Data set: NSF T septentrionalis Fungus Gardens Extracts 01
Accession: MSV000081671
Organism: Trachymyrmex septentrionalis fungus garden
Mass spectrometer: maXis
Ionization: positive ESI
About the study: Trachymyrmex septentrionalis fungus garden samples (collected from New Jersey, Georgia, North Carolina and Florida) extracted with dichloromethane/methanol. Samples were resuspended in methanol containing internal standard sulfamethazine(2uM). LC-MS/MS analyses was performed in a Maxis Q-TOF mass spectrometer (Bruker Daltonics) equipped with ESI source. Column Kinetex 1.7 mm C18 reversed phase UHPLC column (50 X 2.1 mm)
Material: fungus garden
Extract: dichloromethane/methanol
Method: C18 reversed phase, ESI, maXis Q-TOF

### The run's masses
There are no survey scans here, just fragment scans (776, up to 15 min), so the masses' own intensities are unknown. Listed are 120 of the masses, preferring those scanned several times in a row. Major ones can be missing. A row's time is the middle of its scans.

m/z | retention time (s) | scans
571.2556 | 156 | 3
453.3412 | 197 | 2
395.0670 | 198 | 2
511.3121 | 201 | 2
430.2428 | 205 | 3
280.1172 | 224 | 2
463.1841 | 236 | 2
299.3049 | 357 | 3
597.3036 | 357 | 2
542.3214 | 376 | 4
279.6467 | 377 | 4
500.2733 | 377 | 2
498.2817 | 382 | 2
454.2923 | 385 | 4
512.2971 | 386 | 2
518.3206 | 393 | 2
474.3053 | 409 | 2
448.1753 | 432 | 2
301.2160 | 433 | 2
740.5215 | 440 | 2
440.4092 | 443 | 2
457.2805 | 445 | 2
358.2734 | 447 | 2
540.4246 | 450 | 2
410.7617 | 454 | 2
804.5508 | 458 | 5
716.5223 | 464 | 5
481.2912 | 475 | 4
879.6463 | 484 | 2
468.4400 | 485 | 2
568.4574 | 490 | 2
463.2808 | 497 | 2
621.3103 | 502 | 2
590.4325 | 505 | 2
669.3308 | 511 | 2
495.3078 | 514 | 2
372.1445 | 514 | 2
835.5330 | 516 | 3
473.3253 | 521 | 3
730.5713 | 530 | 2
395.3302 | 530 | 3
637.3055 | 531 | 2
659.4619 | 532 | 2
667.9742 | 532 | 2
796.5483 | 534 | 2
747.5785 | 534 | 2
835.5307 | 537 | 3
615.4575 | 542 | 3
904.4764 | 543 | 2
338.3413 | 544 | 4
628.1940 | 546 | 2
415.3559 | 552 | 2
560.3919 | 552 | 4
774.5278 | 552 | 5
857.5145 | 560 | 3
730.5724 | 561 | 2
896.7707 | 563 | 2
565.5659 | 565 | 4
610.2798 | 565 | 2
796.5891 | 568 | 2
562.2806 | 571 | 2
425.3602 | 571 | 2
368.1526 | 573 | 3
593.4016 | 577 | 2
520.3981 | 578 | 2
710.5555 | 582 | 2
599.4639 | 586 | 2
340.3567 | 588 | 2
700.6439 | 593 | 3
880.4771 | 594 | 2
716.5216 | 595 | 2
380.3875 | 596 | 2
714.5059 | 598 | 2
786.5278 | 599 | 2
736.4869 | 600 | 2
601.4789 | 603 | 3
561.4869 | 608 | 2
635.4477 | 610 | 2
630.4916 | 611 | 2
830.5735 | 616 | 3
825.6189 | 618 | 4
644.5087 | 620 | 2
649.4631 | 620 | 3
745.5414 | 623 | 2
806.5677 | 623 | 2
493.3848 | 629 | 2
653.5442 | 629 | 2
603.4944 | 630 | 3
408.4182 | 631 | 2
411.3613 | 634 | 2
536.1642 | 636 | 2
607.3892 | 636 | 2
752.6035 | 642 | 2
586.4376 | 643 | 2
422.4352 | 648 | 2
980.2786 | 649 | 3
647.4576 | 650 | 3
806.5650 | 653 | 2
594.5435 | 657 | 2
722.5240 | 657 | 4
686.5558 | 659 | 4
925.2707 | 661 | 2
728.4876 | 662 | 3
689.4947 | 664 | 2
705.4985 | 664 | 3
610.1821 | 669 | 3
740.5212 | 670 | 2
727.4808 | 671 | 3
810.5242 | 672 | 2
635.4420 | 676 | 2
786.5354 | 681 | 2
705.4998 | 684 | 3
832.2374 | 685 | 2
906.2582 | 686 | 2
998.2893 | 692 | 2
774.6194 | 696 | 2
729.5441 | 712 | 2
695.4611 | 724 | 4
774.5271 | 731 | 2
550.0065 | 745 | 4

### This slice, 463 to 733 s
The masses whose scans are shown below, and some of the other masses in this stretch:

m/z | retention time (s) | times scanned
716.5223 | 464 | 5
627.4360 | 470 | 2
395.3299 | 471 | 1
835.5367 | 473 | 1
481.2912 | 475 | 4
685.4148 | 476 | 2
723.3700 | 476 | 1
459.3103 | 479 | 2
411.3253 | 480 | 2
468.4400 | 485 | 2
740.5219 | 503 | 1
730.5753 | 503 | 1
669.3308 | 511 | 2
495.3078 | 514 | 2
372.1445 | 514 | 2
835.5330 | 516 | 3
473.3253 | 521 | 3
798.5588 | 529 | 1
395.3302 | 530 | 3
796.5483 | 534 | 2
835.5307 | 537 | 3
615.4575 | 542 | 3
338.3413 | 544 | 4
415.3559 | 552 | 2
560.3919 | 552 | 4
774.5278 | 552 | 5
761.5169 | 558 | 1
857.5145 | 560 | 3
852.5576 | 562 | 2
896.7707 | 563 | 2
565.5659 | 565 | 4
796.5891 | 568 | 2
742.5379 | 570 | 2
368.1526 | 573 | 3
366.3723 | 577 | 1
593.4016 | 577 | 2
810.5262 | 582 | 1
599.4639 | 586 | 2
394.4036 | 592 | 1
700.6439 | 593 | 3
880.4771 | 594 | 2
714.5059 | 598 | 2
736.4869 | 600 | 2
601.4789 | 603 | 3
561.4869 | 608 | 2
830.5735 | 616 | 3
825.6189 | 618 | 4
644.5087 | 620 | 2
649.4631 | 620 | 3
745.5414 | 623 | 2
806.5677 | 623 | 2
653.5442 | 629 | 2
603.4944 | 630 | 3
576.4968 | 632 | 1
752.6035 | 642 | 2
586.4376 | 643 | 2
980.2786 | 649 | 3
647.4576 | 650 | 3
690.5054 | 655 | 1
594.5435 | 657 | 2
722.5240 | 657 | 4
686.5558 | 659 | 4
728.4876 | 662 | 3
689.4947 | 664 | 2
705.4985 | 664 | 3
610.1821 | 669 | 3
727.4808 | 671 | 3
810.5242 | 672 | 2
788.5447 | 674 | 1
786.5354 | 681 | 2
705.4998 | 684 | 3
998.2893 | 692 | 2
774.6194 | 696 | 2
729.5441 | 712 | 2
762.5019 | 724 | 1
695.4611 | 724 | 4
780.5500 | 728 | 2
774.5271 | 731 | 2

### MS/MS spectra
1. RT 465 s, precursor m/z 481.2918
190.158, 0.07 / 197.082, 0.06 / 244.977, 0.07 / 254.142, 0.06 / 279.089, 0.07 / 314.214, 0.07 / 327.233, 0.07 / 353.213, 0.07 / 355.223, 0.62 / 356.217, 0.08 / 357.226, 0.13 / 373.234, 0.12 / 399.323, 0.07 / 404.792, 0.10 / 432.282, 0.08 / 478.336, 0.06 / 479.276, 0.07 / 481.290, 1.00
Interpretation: Tentative composition C28H42NaO5+. This scan alone may not settle the call.

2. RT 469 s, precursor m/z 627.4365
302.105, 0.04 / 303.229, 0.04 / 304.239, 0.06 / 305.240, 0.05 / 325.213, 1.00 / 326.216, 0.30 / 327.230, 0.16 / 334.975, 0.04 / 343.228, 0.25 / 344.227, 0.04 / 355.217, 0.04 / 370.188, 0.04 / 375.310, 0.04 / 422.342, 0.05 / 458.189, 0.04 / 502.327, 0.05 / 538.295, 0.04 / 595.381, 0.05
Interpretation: Tentative composition C40H60NaO4+. This scan alone may not settle the call.
Peaks: 325.213 = C20H30NaO2+

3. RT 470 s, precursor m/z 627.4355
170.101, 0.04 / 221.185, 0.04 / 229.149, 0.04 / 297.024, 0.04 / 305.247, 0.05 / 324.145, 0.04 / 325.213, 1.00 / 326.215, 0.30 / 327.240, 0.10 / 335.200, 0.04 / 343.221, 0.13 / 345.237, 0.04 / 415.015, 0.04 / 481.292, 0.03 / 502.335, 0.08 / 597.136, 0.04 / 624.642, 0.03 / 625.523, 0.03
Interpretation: Composition C40H60NaO4+; not identified further. This scan alone may not settle the call.
Peaks: 335.200 = C23H27O2+; 325.213 = C20H30NaO2+; 305.247 = C20H33O2+

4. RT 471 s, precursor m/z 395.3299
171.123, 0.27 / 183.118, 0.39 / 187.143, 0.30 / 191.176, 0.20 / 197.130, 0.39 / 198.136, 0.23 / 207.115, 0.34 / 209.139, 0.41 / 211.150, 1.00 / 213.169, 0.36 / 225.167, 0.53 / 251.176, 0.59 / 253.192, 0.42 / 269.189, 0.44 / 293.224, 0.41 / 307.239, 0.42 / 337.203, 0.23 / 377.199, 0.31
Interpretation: Tentative composition C28H43O+. This scan alone may not settle the call. Much of the strong signal is not assigned to this ion.

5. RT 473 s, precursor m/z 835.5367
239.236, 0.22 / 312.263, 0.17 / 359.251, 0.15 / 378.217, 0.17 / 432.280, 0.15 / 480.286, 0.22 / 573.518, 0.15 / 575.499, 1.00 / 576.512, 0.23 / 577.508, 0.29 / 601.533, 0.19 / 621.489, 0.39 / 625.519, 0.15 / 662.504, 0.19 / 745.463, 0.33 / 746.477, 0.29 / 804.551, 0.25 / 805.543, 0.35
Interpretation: Tentative composition C43H80O13P+. This scan alone may not settle the call.

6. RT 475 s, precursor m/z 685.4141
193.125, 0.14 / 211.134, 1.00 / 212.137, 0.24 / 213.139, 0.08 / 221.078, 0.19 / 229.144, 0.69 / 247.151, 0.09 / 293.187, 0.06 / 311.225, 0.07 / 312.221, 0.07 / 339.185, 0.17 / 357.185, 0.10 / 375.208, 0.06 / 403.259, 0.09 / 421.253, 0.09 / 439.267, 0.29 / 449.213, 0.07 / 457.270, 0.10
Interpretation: Tentative composition C36H61O12+. Another ion of the same compound would help confirm this.

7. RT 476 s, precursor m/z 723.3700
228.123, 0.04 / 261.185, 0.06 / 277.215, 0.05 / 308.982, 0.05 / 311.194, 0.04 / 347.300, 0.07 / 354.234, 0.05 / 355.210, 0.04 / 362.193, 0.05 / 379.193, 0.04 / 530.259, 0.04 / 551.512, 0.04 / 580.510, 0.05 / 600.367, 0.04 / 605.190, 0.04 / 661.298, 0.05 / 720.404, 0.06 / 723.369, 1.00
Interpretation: Tentative composition C36H60KO12+. Another ion of the same compound would help confirm this.

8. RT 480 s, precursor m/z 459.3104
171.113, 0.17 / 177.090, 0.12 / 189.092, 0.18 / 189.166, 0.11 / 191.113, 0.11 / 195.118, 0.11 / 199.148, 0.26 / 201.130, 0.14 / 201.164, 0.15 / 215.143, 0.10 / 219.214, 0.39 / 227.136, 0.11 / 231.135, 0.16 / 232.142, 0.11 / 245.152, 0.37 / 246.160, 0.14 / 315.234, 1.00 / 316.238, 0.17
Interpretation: Composition C28H43O5+; not identified further. This scan alone may not settle the call.

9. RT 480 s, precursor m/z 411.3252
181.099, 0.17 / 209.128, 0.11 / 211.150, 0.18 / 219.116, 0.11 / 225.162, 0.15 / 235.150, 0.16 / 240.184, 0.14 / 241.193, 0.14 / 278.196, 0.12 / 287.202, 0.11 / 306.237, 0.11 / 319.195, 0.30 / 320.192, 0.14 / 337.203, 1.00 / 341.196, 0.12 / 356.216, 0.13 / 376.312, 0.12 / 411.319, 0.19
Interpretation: Composition C28H43O2+; not identified further. This scan alone may not settle the call. Much of the strong signal is not assigned to this ion.

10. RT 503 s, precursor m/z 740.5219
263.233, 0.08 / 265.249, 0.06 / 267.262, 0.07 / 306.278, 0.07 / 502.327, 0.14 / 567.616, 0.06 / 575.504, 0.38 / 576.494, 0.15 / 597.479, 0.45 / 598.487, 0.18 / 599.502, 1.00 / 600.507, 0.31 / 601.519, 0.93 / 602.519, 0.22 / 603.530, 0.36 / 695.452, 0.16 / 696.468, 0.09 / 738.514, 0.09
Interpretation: Composition C41H75NO8P+; not identified further. Class: Glycerophospholipids.
Peaks: 601.519 = C39H69O4+; 599.502 = C39H67O4+; 575.504 = C37H67O4+; 502.327 = C26H49NO6P+; 306.278 = C20H36NO+

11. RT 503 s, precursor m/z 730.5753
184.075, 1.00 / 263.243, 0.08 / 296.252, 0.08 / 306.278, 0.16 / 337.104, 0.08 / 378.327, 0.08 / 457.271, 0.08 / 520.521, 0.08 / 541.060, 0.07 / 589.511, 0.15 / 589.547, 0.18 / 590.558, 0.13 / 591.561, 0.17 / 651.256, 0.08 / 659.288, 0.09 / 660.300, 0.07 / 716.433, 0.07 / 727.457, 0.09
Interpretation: Tentative composition C41H81NO7P+.
Peaks: 306.278 = C20H36NO+; 184.075 = C12H10NO+

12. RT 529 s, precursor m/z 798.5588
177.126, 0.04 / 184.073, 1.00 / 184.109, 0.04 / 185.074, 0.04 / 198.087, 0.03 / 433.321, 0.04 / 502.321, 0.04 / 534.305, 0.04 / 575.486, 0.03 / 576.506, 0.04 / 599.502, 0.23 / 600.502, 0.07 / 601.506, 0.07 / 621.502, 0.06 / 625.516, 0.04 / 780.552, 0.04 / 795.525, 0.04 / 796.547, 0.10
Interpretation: Likely the lipid PC 36:4;O (C44H80NO9P, [M+H]+). This scan alone may not settle the call.
Peaks: 621.502 = C38H70O4P+; 599.502 = C39H67O4+; 184.109 = C6H19NO3P+; 184.073 = C5H15NO4P+

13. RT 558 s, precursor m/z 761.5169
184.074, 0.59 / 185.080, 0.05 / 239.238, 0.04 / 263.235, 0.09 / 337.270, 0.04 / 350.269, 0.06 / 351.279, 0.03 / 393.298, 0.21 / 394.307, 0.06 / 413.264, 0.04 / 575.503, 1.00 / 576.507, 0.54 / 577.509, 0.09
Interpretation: Likely the lipid PS 34:2 (C40H74NO10P, [M+H]+). The selected precursor is its M+1 isotope peak.

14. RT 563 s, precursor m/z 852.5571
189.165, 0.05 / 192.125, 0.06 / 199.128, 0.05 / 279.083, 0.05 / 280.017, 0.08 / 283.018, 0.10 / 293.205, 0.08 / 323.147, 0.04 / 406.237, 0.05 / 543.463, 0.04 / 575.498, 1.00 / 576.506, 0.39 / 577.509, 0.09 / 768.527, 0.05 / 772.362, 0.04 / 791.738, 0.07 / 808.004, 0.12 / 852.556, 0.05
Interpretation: phosphatidylinositol; PI 34:2; C43H79O13P; [M+NH4]+. Sum composition; the individual chains are not resolved.
Peaks: 852.556 = C43H83NO13P+ precursor; 543.463 = C32H63O6+; 406.237 = C26H32NO3+; 323.147 = C17H23O6+; 279.083 = C7H20O9P+

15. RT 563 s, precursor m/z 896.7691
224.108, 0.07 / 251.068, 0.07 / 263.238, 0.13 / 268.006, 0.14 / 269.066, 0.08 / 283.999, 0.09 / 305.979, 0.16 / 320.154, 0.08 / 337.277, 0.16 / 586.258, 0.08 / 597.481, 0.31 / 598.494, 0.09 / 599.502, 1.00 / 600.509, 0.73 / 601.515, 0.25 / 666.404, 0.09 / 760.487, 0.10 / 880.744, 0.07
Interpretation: Lipid: TG 54:6 (C57H98O6, [M+NH4]+).
Peaks: 600.509 = C39H68O4+•; 599.502 = C39H67O4+; 337.277 = C24H35N+•

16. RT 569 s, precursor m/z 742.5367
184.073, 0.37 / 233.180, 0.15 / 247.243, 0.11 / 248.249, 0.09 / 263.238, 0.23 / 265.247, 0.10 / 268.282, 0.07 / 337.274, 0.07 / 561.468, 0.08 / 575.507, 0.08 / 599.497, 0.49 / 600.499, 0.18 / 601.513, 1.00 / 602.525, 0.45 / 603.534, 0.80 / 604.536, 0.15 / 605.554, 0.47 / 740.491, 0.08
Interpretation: Composition C41H77NO8P+; not identified further. Class: Glycerophospholipids.
Peaks: 603.534 = C39H71O4+; 602.525 = C35H73NO4P+; 561.468 = C39H61O2+; 337.274 = C21H37O3+; 184.073 = C5H15NO4P+

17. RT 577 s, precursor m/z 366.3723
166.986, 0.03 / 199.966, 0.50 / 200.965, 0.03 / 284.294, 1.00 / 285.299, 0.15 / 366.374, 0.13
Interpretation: Likely formula C24H47NO ([M+H]+, ion C24H48NO+).
Peaks: 366.374 = C24H48NO+ precursor; 284.294 = C18H38NO+ (C6H10 lost)
Possible structures for C24H47NO [M+H]+ (probability): N-cyclohexyloctadecanamide, CCCCCCCCCCCCCCCCCC(=O)NC1CCCCC1 (0.47); none of these (0.53)

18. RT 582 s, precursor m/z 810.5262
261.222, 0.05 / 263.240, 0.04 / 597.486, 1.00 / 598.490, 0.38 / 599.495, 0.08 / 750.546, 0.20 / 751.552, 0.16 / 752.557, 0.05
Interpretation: A weak lead: PS 38:5, C44H76NO10P, [M+H]+.
Peaks: 261.222 = C18H29O+

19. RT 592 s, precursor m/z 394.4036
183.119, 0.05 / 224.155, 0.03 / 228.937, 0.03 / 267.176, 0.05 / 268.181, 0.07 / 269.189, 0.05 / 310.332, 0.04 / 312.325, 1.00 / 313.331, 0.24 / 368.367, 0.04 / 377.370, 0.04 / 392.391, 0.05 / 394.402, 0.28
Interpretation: Likely formula C26H51NO ([M+H]+, ion C26H52NO+). Class: Fatty Acyls.
Peaks: 394.402 = C26H52NO+ precursor; 312.325 = C20H42NO+ (C6H10 lost)
Possible structures for C26H51NO [M+H]+ (probability): CCCCCCCCCCCCCCCCCCCC(=O)NC1CCCCC1 (in silico) (0.19); 2-cyclohexyl-N-ethyl-2-hexyldodecanamide, CCCCCCCCCCC(CCCCCC)(C(=O)NCC)C1CCCCC1 (0.03); none of these (0.78)

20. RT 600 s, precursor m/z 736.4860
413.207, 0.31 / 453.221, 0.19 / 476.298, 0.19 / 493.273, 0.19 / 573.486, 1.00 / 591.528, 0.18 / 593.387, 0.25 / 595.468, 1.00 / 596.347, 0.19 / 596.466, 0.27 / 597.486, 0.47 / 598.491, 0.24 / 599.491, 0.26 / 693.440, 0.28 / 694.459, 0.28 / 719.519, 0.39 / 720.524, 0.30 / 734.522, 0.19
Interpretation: Composition C39H72NNaO8P+; not identified further. Class: Glycerophospholipids. Another ion of the same compound would help confirm this.
Peaks: 596.347 = C30H54NaO8P+•; 595.468 = C37H64NaO4+

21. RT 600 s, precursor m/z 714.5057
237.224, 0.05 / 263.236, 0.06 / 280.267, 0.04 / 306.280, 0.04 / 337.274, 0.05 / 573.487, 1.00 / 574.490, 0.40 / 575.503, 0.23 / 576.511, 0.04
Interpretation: Lipid: PE 34:3 (C39H72NO8P, [M+H]+). Sum composition; the individual chains are not resolved.
Peaks: 575.503 = C37H67O4+; 573.487 = C37H65O4+; 337.274 = C21H37O3+; 306.280 = C20H36NO+; 263.236 = C18H31O+

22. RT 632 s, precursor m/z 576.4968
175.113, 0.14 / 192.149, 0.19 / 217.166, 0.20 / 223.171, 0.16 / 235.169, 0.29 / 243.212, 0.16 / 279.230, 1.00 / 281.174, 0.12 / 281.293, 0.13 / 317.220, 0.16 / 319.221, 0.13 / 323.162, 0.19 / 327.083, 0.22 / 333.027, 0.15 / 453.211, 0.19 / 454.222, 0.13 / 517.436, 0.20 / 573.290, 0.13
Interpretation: Tentative composition C34H67NNaO4+. Another ion of the same compound would help confirm this.

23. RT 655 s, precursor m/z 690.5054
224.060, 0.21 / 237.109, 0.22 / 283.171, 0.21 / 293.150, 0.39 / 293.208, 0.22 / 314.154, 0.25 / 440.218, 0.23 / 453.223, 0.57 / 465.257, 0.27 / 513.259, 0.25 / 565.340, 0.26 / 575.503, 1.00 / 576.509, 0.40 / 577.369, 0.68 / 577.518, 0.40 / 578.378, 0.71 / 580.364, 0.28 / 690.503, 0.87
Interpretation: Tentative composition C37H73NO8P+.

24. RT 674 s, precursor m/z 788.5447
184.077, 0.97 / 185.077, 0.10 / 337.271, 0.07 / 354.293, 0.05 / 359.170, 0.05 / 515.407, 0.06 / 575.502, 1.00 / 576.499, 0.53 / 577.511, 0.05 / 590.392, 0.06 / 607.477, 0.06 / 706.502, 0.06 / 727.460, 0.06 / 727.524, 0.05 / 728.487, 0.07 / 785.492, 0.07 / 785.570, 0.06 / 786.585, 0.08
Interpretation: Likely formula C42H78NO10P ([M+H]+, ion C42H79NO10P+). Class: Glycerophospholipids.
Peaks: 728.487 = C39H71NO9P+ (C3H8O lost); 727.524 = C41H76O8P+ (CH3NO2 lost); 706.502 = C37H73NO9P+ (C5H6O lost); 576.499 = C36H66NO4+; 575.502 = C37H67O4+; 515.407 = C33H55O4+
Possible structures for C42H78NO10P [M+H]+ (probability): CCCCCC=CCC=CCCCCCCCC(=O)OC(COC(=O)CCCCCCCCCCCCCCC)COP(=O)(O)OCCNC(C)C(=O)O (0.28); none of these (0.72)

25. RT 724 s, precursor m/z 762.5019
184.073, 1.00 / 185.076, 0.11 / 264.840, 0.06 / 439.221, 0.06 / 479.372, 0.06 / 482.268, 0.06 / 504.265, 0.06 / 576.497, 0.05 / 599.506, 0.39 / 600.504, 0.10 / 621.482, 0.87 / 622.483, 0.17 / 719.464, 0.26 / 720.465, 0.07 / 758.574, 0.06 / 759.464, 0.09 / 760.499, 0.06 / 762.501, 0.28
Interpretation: Composition C41H74NNaO8P+; not identified further. Class: Glycerophospholipids.
Peaks: 719.464 = C39H69NaO8P+ (C2H5N lost); 621.482 = C39H66NaO4+; 482.268 = C25H41NO6P+; 439.221 = C21H37NaO6P+

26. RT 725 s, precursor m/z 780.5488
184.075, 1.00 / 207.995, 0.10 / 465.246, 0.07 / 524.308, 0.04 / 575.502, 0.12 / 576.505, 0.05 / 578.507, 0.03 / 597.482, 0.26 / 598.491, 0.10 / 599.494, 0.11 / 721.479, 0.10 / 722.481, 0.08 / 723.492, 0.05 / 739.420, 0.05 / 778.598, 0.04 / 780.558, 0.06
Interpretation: Composition C42H80NNaO8P+; not identified further. Class: Glycerophospholipids. Another ion of the same compound would help confirm this.
Peaks: 780.558 = C42H80NNaO8P+ precursor; 723.492 = C39H73NaO8P+ (C3H7N lost); 721.479 = C39H71NaO8P+ (C3H9N lost); 598.491 = C33H70NNaO4P+; 524.308 = C26H48NNaO6P+; 184.075 = C12H10NO+

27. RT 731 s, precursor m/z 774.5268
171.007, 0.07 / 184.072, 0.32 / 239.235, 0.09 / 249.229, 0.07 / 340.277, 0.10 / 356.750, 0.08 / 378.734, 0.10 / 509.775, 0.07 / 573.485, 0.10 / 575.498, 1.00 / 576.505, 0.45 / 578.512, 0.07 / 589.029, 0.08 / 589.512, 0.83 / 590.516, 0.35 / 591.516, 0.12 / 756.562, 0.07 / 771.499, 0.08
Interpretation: Tentative composition C41H77NO10P+. Class: Glycerophospholipids.
Peaks: 573.485 = C37H65O4+

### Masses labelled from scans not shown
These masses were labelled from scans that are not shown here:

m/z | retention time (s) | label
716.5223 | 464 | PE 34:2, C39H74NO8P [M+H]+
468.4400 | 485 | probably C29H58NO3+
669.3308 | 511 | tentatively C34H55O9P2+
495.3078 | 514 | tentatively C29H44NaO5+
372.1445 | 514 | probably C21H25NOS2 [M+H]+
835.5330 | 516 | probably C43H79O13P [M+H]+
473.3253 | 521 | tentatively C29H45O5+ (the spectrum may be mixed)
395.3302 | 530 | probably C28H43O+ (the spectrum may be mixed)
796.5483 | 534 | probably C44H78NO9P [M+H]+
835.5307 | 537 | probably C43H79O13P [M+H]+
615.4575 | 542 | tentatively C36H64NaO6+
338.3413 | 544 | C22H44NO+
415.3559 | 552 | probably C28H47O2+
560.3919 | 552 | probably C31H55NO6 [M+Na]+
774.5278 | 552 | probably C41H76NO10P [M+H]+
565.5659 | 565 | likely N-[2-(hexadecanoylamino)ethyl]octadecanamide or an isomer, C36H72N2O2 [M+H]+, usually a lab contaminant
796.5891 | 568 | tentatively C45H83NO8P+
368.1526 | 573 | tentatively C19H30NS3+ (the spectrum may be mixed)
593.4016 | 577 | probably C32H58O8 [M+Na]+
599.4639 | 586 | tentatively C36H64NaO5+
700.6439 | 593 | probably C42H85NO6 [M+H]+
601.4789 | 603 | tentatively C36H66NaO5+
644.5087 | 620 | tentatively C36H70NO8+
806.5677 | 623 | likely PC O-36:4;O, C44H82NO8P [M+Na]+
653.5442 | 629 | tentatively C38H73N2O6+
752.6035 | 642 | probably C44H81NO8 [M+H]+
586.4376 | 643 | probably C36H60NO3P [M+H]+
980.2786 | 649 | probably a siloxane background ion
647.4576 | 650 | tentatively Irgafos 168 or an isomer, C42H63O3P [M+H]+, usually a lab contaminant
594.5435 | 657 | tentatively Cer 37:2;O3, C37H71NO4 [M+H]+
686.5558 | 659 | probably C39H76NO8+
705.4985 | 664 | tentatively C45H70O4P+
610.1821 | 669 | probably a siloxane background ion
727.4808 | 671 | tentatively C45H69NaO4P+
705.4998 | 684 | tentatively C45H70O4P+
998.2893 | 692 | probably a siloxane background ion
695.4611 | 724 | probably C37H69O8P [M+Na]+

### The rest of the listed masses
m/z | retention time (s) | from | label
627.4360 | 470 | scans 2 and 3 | tentatively C40H60NaO4+
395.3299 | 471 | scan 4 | tentatively C28H43O+ (the spectrum may be mixed)
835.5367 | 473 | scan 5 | tentatively C43H80O13P+
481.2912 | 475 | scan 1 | tentatively C28H42NaO5+
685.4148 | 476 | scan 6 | tentatively C36H61O12+
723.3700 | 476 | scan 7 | tentatively C36H60KO12+
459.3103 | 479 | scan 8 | probably C28H43O5+
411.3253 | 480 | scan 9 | probably C28H43O2+ (the spectrum may be mixed)
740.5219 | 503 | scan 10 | C41H75NO8P+
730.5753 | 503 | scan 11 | tentatively C41H81NO7P+
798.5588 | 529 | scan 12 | likely PC 36:4;O, C44H80NO9P [M+H]+
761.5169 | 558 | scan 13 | perhaps an isotope peak of C40H75NO10P+
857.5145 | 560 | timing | probably [M+Na]+ of the molecule that gives 852.5576 (PI 34:2)
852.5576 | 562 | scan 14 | PI 34:2, C43H79O13P [M+NH4]+
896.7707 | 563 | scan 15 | TG 54:6, C57H98O6 [M+NH4]+
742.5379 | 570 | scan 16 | C41H77NO8P+
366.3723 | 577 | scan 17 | probably C24H47NO [M+H]+
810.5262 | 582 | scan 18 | tentatively PS 38:5, C44H76NO10P [M+H]+
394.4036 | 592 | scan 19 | probably C26H51NO [M+H]+
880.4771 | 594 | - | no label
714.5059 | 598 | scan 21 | PE 34:3, C39H72NO8P [M+H]+
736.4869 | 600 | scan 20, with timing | probably [M+Na]+ of the molecule that gives 714.5059 (PE 34:3)
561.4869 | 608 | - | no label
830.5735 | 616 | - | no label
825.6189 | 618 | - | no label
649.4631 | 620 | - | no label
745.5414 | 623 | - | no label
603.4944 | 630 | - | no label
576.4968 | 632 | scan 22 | tentatively C34H67NNaO4+
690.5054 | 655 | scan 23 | tentatively C37H73NO8P+
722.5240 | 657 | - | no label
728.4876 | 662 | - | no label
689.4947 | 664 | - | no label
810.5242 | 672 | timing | probably [M+Na]+ of the molecule that gives 788.5447 (C42H78NO10P)
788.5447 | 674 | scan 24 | probably C42H78NO10P [M+H]+
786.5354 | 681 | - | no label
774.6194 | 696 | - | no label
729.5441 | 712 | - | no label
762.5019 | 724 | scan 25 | C41H74NNaO8P+
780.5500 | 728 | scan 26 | probably C42H80NNaO8P+
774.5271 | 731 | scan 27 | tentatively C41H77NO10P+

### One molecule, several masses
- At 562 s, 2 masses probably come from one molecule, PI 34:2 (C43H79O13P): 852.5576 [M+NH4]+ and 857.5145 [M+Na]+.
- At 598 s, 2 masses probably come from one molecule, PE 34:3 (C39H72NO8P): 714.5059 [M+H]+ and 736.4869 [M+Na]+.
- At 674 s, 2 masses probably come from one molecule, C42H78NO10P: 788.5447 [M+H]+ and 810.5242 [M+Na]+.